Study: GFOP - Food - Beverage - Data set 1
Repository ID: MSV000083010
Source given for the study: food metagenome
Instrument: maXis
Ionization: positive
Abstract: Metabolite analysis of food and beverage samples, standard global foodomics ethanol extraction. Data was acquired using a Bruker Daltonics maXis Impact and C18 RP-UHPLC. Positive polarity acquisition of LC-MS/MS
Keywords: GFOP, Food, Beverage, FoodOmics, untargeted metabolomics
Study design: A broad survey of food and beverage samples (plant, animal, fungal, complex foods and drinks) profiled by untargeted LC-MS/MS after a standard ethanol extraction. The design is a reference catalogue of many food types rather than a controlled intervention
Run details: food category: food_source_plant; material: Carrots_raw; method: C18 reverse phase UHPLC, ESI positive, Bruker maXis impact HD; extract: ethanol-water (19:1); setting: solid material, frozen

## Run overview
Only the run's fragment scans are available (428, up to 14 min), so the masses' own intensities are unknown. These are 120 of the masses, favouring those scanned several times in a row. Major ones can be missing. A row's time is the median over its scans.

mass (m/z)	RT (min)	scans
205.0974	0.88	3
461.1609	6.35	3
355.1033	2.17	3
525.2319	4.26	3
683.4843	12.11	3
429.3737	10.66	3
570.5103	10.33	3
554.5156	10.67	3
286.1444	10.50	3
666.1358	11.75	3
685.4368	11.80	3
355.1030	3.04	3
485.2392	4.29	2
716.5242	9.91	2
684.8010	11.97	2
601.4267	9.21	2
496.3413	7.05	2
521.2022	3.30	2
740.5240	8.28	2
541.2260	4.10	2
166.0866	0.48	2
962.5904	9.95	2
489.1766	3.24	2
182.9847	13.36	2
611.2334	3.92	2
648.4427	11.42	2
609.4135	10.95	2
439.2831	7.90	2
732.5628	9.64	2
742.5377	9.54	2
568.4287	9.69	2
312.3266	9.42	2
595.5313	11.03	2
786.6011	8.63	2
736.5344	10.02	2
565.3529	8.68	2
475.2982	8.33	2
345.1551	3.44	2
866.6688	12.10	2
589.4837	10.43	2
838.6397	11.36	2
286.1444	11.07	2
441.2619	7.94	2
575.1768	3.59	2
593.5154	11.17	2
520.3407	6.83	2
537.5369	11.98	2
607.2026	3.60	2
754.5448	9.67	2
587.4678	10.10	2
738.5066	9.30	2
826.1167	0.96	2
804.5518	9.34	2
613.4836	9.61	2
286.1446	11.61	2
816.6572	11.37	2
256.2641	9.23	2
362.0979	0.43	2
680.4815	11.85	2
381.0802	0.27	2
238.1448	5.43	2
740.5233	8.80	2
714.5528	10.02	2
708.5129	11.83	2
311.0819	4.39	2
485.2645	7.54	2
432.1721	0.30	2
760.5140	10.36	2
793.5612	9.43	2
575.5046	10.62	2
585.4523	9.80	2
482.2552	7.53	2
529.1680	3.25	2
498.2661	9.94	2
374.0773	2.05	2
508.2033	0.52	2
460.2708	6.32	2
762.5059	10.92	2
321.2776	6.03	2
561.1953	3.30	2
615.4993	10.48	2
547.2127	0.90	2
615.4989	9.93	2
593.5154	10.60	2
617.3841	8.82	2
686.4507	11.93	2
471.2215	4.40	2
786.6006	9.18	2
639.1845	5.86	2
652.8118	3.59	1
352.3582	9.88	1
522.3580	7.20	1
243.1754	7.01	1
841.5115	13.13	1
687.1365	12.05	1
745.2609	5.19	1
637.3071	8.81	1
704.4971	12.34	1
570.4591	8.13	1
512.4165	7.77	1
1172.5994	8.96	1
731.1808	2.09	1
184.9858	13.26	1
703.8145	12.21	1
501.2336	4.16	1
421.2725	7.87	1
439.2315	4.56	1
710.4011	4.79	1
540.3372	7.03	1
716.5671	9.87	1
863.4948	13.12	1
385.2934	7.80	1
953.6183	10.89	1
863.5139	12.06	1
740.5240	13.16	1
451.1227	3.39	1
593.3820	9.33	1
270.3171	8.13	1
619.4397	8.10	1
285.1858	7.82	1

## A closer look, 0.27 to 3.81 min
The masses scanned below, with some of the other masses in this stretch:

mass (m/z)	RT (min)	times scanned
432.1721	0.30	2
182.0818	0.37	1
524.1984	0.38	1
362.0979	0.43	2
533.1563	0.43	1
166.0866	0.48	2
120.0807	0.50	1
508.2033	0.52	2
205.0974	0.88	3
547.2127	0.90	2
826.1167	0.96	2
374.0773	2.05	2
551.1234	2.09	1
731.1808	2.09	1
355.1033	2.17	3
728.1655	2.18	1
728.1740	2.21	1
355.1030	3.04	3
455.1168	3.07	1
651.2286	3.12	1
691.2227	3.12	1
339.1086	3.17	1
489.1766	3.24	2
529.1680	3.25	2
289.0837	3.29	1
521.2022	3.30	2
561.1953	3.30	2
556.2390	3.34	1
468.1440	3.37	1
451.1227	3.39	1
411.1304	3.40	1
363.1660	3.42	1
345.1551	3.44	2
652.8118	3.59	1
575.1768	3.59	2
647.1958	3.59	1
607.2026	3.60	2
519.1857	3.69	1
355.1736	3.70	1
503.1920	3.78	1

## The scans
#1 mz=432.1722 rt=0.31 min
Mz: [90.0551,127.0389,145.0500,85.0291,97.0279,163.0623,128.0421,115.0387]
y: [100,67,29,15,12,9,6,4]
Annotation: Low-mass fragments fit 127.0389 C6H7O3+, 90.0551 C3H8NO2+, 85.0291 C4H5O2+.

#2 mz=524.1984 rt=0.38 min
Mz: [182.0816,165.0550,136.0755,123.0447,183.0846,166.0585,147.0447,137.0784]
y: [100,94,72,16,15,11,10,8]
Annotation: Low-mass fragments fit 136.0755 C8H10NO+, 123.0447 C7H7O2+. Often a marker: 136.0755 (tyrosine immonium); isomers are possible.

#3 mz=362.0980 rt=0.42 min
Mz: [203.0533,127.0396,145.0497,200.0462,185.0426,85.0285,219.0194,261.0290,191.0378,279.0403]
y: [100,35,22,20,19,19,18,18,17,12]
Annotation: Low-mass fragments fit 145.0497 C6H9O4+, 127.0396 C6H7O3+, 85.0285 C4H5O2+.

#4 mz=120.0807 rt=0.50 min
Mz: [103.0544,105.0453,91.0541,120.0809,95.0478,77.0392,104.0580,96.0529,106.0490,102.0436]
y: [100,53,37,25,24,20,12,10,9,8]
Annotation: Ion formula C8H10N+; adduct and structure open. Possibly formed in the source. (p = 1.00).
Peaks:
m/z 77.0392 C6H5+ (loss of C2H5N)
m/z 91.0541 C7H7+ (loss of CH3N)
m/z 103.0544 C8H7+ (loss of NH3)
m/z 120.0809 C8H10N+ precursor

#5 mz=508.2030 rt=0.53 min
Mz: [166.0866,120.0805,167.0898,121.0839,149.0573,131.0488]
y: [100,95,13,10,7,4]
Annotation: Ion formula probably C21H34NO13+. Another ion of the same compound would help confirm this. (p = 0.72).
Peaks:
m/z 120.0805 C8H10N+
m/z 131.0488 C9H7O+
m/z 166.0866 C9H12NO2+

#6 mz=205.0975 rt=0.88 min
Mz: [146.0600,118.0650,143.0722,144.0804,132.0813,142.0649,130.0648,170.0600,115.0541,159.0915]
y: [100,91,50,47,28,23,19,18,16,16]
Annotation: Putatively Tryptophan (C11H12N2O2, [M+H]+): NC(Cc1c[nH]c2ccccc12)C(=O)O. Belongs to Organoheterocyclic compounds > Indoles and derivatives.
Peaks:
m/z 115.0541 C9H7+ (loss of C2H6N2O2)
m/z 118.0650 C8H8N+ from *c1c[nH]c2ccccc12
m/z 130.0648 C9H8N+ indolylmethyl (quinolinium)
m/z 132.0813 C9H10N+ from *Cc1c[nH]c2ccccc12
m/z 142.0649 C10H8N+ (loss of CH5NO2)
m/z 143.0722 C10H9N+•
m/z 144.0804 C10H10N+ (loss of CH3NO2)
m/z 146.0600 C9H8NO+ (loss of C2H5NO)
m/z 159.0915 C10H11N2+ tryptophan immonium
m/z 170.0600 C11H8NO+ (loss of H2O + NH3)

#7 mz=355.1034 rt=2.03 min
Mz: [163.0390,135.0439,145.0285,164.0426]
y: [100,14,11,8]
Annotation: Neutral formula C16H18O9 ([M+H]+); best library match Chlorogenic Acid, SMILES Oc1cc(C=CC(=O)OC2CC(O)(C(=O)O)CC(O)C2O)ccc1O. Could also be Cryptochlorogenic acid (O=C(C=Cc1ccc(O)c(O)c1)OC1C(O)CC(O)(C(=O)O)CC1O). Compound class: Organic oxygen compounds / Organooxygen compounds.
Peaks:
m/z 135.0439 C8H7O2+
m/z 145.0285 C9H5O2+
m/z 163.0390 C9H7O3+

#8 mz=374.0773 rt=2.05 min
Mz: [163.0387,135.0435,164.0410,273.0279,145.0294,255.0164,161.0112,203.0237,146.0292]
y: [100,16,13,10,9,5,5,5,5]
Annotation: Formula C15H14F3N3O3S ([M+H]+), rings plus double bonds: 9. No structure assigned.
Peaks:
m/z 135.0435 C8H7O2+

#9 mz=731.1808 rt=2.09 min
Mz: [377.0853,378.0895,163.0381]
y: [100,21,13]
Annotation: Elutes with scan 7, and the two masses fit one molecule, C16H18O9, as [M+H]+ there and [2M+Na]+ here. The ion is then C32H36NaO18+.
Peaks:
m/z 163.0381 C9H7O3+

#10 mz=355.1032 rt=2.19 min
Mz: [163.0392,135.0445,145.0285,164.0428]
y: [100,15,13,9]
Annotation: [M+H]+ of Chlorogenic Acid (C16H18O9); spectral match. O=C(C=Cc1ccc(O)c(O)c1)OC1CC(O)(C(=O)O)CC(O)C1O Ambiguous: Cryptochlorogenic acid (O=C(C=Cc1ccc(O)c(O)c1)OC1C(O)CC(O)(C(=O)O)CC1O) fits too. Class: Organic oxygen compounds / Organooxygen compounds.
Peaks:
m/z 135.0445 C8H7O2+
m/z 145.0285 C9H5O2+
m/z 163.0392 C9H7O3+

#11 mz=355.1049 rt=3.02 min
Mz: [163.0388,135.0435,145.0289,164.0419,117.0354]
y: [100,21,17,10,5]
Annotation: Chlorogenic Acid, C16H18O9, [M+H]+, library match (level 2). SMILES c1cc(C=CC(=O)OC2CC(O)(C(=O)O)CC(O)C2O)cc(O)c1O The spectrum does not separate it from Cryptochlorogenic acid (O=C(C=Cc1ccc(O)c(O)c1)OC1C(O)CC(O)(C(=O)O)CC1O). Class: Organic oxygen compounds > Organooxygen compounds.
Peaks:
m/z 135.0435 C8H7O2+
m/z 145.0289 C9H5O2+
m/z 163.0388 C9H7O3+

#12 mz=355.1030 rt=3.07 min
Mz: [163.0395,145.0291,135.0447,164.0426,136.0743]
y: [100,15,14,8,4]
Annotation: Putatively Chlorogenic Acid (C16H18O9, [M+H]+): C(=CC(=O)OC1CC(O)(C(=O)O)CC(O)C1O)c1ccc(O)c(O)c1 The isomer Cryptochlorogenic acid (O=C(C=Cc1ccc(O)c(O)c1)OC1C(O)CC(O)(C(=O)O)CC1O) fits about as well. Belongs to Organooxygen compounds.
Peaks:
m/z 135.0447 C8H7O2+
m/z 145.0291 C9H5O2+
m/z 163.0395 C9H7O3+

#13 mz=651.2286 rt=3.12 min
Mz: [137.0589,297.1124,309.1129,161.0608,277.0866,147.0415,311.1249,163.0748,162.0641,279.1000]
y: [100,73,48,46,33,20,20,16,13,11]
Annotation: Ion formula C31H39O15+; adduct and structure open. (p = 0.98).
Peaks:
m/z 137.0589 C8H9O2+
m/z 163.0748 C10H11O2+
m/z 277.0866 C18H13O3+
m/z 297.1124 C18H17O4+
m/z 309.1129 C19H17O4+

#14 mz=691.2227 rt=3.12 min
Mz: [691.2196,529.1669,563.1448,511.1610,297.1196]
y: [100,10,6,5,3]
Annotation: Ion formula C31H40NaO16+; adduct and structure open. (p = 0.96).
Peaks:
m/z 511.1610 C18H32NaO15+
m/z 529.1669 C25H30NaO11+
m/z 691.2196 C31H40NaO16+ precursor

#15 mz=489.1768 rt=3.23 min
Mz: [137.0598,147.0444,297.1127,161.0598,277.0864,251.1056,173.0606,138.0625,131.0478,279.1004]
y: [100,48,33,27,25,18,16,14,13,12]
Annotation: Ion formula C25H29O10+; adduct and structure open. (p = 0.99).
Peaks:
m/z 137.0598 C8H9O2+
m/z 147.0444 C9H7O2+
m/z 161.0598 C10H9O2+
m/z 173.0606 C11H9O2+
m/z 251.1056 C17H15O2+
m/z 277.0864 C18H13O3+
m/z 279.1004 C18H15O3+
m/z 297.1127 C18H17O4+

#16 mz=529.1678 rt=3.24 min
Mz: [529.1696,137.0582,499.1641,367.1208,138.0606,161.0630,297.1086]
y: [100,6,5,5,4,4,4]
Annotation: Ion formula probably C25H30NaO11+. Another ion of the same compound would help confirm this.

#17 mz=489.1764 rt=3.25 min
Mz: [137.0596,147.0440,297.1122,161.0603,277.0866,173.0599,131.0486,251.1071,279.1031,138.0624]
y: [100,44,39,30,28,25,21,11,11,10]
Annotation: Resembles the [M+H-H2O]+ spectrum of Dehydrodiconiferyl alcohol 4-O-beta-D-glucopyranoside (COc1cc(C2Oc3c(OC)cc(C=CCO)cc3C2CO)ccc1OC1OC(CO)C(O)C(O)C1O, m/z 503.1912); the precursor differs by -CH2. Ion formula C25H29O10+. The formula is firmer than the structure.
Peaks:
m/z 131.0486 C9H7O+
m/z 137.0596 C8H9O2+
m/z 147.0440 C9H7O2+
m/z 161.0603 C10H9O2+
m/z 173.0599 C11H9O2+
m/z 251.1071 C17H15O2+
m/z 277.0866 C18H13O3+
m/z 297.1122 C18H17O4+

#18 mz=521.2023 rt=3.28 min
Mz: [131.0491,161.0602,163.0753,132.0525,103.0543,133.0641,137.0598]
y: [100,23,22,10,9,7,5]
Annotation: Ion formula C26H33O11+; adduct and structure open. (p = 1.00).
Peaks:
m/z 103.0543 C8H7+
m/z 131.0491 C9H7O+
m/z 133.0641 C9H9O+
m/z 137.0598 C8H9O2+
m/z 161.0602 C10H9O2+
m/z 163.0753 C10H11O2+

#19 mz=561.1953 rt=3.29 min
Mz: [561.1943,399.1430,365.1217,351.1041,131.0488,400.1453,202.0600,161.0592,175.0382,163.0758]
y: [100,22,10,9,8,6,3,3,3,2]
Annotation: Likely formula C26H34O12 ([M+Na]+, ion C26H34NaO12+). (p = 0.95). Class: Lignan glycosides.
Structure candidates for C26H34O12 [M+Na]+, most likely first:
45% Citrusin A, COc1cc(C=CCO)ccc1OC(CO)C(O)c1ccc(OC2OC(CO)C(O)C(O)C2O)c(OC)c1
4% COc1cc(C(O)C(COC2OC(CO)C(O)C(O)C2O)Oc2ccc(C=CCO)cc2OC)ccc1O
3% COc1ccc(C=CCO)cc1OC(CO)C(O)c1ccc(OC2OC(CO)C(O)C(O)C2O)c(OC)c1
48% none of these
Peaks:
m/z 131.0488 C9H7O+
m/z 161.0592 C10H9O2+
m/z 163.0758 C10H11O2+
m/z 175.0382 C10H7O3+
m/z 202.0600 C10H11NaO3+•
m/z 351.1041 C15H20NaO8+
m/z 561.1943 C26H34NaO12+ precursor

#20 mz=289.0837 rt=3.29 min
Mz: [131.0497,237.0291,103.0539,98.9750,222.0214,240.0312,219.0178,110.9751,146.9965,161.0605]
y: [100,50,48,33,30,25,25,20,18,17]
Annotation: Ion formula probably C14H18KO4+.

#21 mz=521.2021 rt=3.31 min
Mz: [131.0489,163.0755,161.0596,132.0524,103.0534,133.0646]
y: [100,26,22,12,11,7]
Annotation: Comes out with scan 19, and the two masses fit one molecule, C26H34O12, as [M+Na]+ there and [M+H-H2O]+ here. So this ion is probably C26H33O11+.
Peaks:
m/z 103.0534 C8H7+
m/z 131.0489 C9H7O+
m/z 133.0646 C9H9O+
m/z 161.0596 C10H9O2+
m/z 163.0755 C10H11O2+

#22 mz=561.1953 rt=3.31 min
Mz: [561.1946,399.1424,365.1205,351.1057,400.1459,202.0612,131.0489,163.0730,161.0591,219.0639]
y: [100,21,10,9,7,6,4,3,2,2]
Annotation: Likely formula C26H34O12 ([M+Na]+, ion C26H34NaO12+). (p = 0.96). Class: Lignan glycosides.
Structure candidates for C26H34O12 [M+Na]+, most likely first:
45% Citrusin A, COc1cc(C=CCO)ccc1OC(CO)C(O)c1ccc(OC2OC(CO)C(O)C(O)C2O)c(OC)c1
4% COc1cc(C(O)C(COC2OC(CO)C(O)C(O)C2O)Oc2ccc(C=CCO)cc2OC)ccc1O
3% COc1ccc(C=CCO)cc1OC(CO)C(O)c1ccc(OC2OC(CO)C(O)C(O)C2O)c(OC)c1
48% none of these
Peaks:
m/z 131.0489 C9H7O+
m/z 161.0591 C10H9O2+
m/z 163.0730 C8H12NaO2+
m/z 365.1205 C16H22NaO8+
m/z 399.1424 C20H24NaO7+
m/z 561.1946 C26H34NaO12+ precursor

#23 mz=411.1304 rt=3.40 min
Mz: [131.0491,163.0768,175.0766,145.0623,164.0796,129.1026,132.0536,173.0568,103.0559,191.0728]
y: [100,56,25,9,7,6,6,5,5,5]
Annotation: Ion formula probably C19H23O10+. This scan alone may not settle the call. (p = 0.57).
Peaks:
m/z 131.0491 C9H7O+

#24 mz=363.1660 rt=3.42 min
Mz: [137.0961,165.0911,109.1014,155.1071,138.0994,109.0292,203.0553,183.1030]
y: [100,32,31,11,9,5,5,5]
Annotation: Ion formula C16H27O9+; adduct and structure open. (p = 0.98).
Peaks:
m/z 109.0292 C6H5O2+
m/z 109.1014 C8H13+
m/z 137.0961 C9H13O+
m/z 155.1071 C9H15O2+
m/z 165.0911 C10H13O2+
m/z 203.0553 C8H11O6+

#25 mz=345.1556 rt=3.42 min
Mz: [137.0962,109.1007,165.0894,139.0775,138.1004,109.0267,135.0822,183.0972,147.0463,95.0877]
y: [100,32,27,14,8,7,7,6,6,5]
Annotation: Ion formula C16H25O8+; adduct and structure open. This scan alone may not settle the call. (p = 0.90).
Peaks:
m/z 109.1007 C8H13+
m/z 137.0962 C9H13O+

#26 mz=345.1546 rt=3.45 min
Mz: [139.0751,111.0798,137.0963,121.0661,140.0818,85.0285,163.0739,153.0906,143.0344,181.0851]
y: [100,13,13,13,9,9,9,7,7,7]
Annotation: Ion formula C16H25O8+; adduct and structure open. (p = 0.92).
Peaks:
m/z 85.0285 C4H5O2+
m/z 111.0798 C7H11O+
m/z 137.0963 C9H13O+
m/z 139.0751 C8H11O2+
m/z 143.0344 C6H7O4+
m/z 153.0906 C9H13O2+
m/z 181.0851 C10H13O3+

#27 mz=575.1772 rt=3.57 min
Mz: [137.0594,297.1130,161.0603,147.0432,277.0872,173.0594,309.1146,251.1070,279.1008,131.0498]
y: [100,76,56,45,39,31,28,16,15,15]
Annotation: Ion formula C28H31O13+; adduct and structure open. (p = 0.95).
Peaks:
m/z 131.0498 C9H7O+
m/z 137.0594 C8H9O2+
m/z 147.0432 C9H7O2+
m/z 161.0603 C10H9O2+
m/z 173.0594 C11H9O2+
m/z 251.1070 C17H15O2+
m/z 279.1008 C18H15O3+
m/z 297.1130 C18H17O4+

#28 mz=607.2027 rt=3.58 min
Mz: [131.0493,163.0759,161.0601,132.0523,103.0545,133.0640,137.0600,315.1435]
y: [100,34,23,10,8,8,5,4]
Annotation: Ion formula C29H35O14+; adduct and structure open. (p = 1.00).
Peaks:
m/z 103.0545 C8H7+
m/z 131.0493 C9H7O+
m/z 133.0640 C9H9O+
m/z 137.0600 C8H9O2+
m/z 161.0601 C10H9O2+
m/z 163.0759 C10H11O2+
m/z 315.1435 C15H23O7+

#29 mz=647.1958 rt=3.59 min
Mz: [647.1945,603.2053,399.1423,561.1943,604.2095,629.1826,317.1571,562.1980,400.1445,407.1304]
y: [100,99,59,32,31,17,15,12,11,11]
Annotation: Likely formula C29H36O15 ([M+Na]+, ion C29H36NaO15+). (p = 0.96).
Structure candidates for C29H36O15 [M+Na]+, most likely first:
14% COc1cc(C=CCO)ccc1OC(CO)C(O)c1ccc(OC2OC(COC(=O)CC(=O)O)C(O)C(O)C2O)c(OC)c1 (in silico)
86% none of these
Peaks:
m/z 317.1571 C13H26NaO7+
m/z 407.1304 C18H24NaO9+
m/z 561.1943 C26H34NaO12+ (loss of C3H2O3)
m/z 603.2053 C28H36NaO13+ (loss of CO2)
m/z 629.1826 C29H34NaO14+ (loss of H2O)
m/z 647.1945 C29H36NaO15+ precursor

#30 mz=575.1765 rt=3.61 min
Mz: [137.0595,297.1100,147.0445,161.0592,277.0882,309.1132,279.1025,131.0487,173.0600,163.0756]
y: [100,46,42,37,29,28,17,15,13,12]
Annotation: Ion formula C28H31O13+; adduct and structure open. (p = 0.95).
Peaks:
m/z 131.0487 C9H7O+
m/z 137.0595 C8H9O2+
m/z 147.0445 C9H7O2+
m/z 161.0592 C10H9O2+
m/z 163.0756 C10H11O2+
m/z 173.0600 C11H9O2+
m/z 279.1025 C18H15O3+
m/z 309.1132 C19H17O4+

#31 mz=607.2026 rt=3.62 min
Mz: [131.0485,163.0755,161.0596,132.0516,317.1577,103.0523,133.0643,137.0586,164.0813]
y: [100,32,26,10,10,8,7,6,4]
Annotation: Elutes with scan 29, and together they fit one molecule, C29H36O15, as [M+Na]+ there and [M+H-H2O]+ here. The ion is then C29H35O14+.
Peaks:
m/z 131.0485 C9H7O+
m/z 133.0643 C9H9O+
m/z 161.0596 C10H9O2+
m/z 163.0755 C10H11O2+

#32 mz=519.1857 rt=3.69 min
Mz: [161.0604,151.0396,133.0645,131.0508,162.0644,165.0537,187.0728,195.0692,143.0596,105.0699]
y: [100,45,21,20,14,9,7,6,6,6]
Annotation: Ion formula probably C22H32KN4O8+. Another ion of the same compound would help confirm this. (p = 0.63).
Peaks:
m/z 105.0699 C8H9+
m/z 133.0645 C9H9O+
m/z 143.0596 C9H7N2+
m/z 151.0396 C8H7O3+
m/z 161.0604 C10H9O2+
m/z 187.0728 C7H16KO3+

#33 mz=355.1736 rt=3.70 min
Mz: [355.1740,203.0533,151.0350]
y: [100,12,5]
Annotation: Likely formula C16H28O7 ([M+Na]+, ion C16H28NaO7+). This scan alone may not settle the call. (p = 0.86).
Peaks:
m/z 203.0533 C6H12NaO6+
m/z 355.1740 C16H28NaO7+ precursor

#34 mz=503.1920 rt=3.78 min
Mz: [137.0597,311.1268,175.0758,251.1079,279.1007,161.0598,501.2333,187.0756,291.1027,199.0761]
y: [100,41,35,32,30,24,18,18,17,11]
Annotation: [M+H-H2O]+, C26H32O11, COc1cc(C2Oc3c(OC)cc(C=CCO)cc3C2CO)ccc1OC1OC(CO)C(O)C(O)C1O, Dehydrodiconiferyl alcohol 4-O-beta-D-glucopyranoside [level 2] Regioisomers cannot be ruled out by MS2. Compound class: Phenylpropanoids and polyketides > 2-arylbenzofuran flavonoids.
Peaks:
m/z 137.0597 C8H9O2+
m/z 161.0598 C10H9O2+
m/z 175.0758 C11H11O2+
m/z 187.0756 C12H11O2+
m/z 199.0761 C13H11O2+
m/z 279.1007 C18H15O3+
m/z 291.1027 C19H15O3+
m/z 311.1268 C19H19O4+

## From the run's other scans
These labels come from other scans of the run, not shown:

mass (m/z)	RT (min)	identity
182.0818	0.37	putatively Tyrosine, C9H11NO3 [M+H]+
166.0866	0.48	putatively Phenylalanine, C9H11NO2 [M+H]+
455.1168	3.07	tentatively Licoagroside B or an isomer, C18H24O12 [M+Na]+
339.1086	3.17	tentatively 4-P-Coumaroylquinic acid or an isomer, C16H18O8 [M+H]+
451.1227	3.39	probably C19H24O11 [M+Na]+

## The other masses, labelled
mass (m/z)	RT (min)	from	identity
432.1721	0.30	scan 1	unknown
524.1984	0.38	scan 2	unknown
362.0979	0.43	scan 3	unknown
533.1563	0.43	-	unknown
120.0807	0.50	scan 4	C8H10N+
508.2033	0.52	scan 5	tentatively C21H34NO13+
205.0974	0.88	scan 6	putatively Tryptophan, C11H12N2O2 [M+H]+
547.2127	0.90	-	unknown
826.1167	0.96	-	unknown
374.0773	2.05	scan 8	probably C15H14F3N3O3S [M+H]+
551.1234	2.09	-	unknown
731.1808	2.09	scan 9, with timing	probably [2M+Na]+ of the molecule that gives 355.1033 (putatively Chlorogenic Acid or an isomer)
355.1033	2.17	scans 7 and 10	putatively Chlorogenic Acid or an isomer, C16H18O9 [M+H]+
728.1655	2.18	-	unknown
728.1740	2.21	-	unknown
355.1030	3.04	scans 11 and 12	putatively Chlorogenic Acid or an isomer, C16H18O9 [M+H]+
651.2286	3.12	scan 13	C31H39O15+
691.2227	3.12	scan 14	C31H40NaO16+
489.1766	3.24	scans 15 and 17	C25H29O10+
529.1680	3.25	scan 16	tentatively C25H30NaO11+
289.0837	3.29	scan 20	tentatively C14H18KO4+
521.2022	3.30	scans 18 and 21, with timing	probably [M+H-H2O]+ of the molecule that gives 561.1953 (C26H34O12)
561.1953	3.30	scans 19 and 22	probably C26H34O12 [M+Na]+
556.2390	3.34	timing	probably [M+NH4]+ of the molecule that gives 561.1953 (C26H34O12)
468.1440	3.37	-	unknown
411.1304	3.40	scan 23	tentatively C19H23O10+
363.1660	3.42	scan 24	C16H27O9+
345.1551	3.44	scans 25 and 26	probably C16H25O8+
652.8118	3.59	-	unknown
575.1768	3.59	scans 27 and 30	C28H31O13+
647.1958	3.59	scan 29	probably C29H36O15 [M+Na]+
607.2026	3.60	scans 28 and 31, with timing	probably [M+H-H2O]+ of the molecule that gives 647.1958 (C29H36O15)
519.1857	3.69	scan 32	tentatively C22H32KN4O8+
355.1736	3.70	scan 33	probably C16H28O7 [M+Na]+
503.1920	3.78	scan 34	putatively Dehydrodiconiferyl alcohol 4-O-beta-D-glucopyranoside or an isomer, C26H32O11 [M+H-H2O]+

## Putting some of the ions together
- At 2.17 min, 2 masses probably come from one molecule, putatively Chlorogenic Acid or an isomer (C16H18O9): 355.1033 [M+H]+ and 731.1808 [2M+Na]+.
- At 3.30 min, 3 masses probably come from one molecule, C26H34O12: 561.1953 [M+Na]+, 556.2390 [M+NH4]+ and 521.2022 [M+H-H2O]+.
- At 3.59 min, 2 masses probably come from one molecule, C29H36O15: 647.1958 [M+Na]+ and 607.2026 [M+H-H2O]+.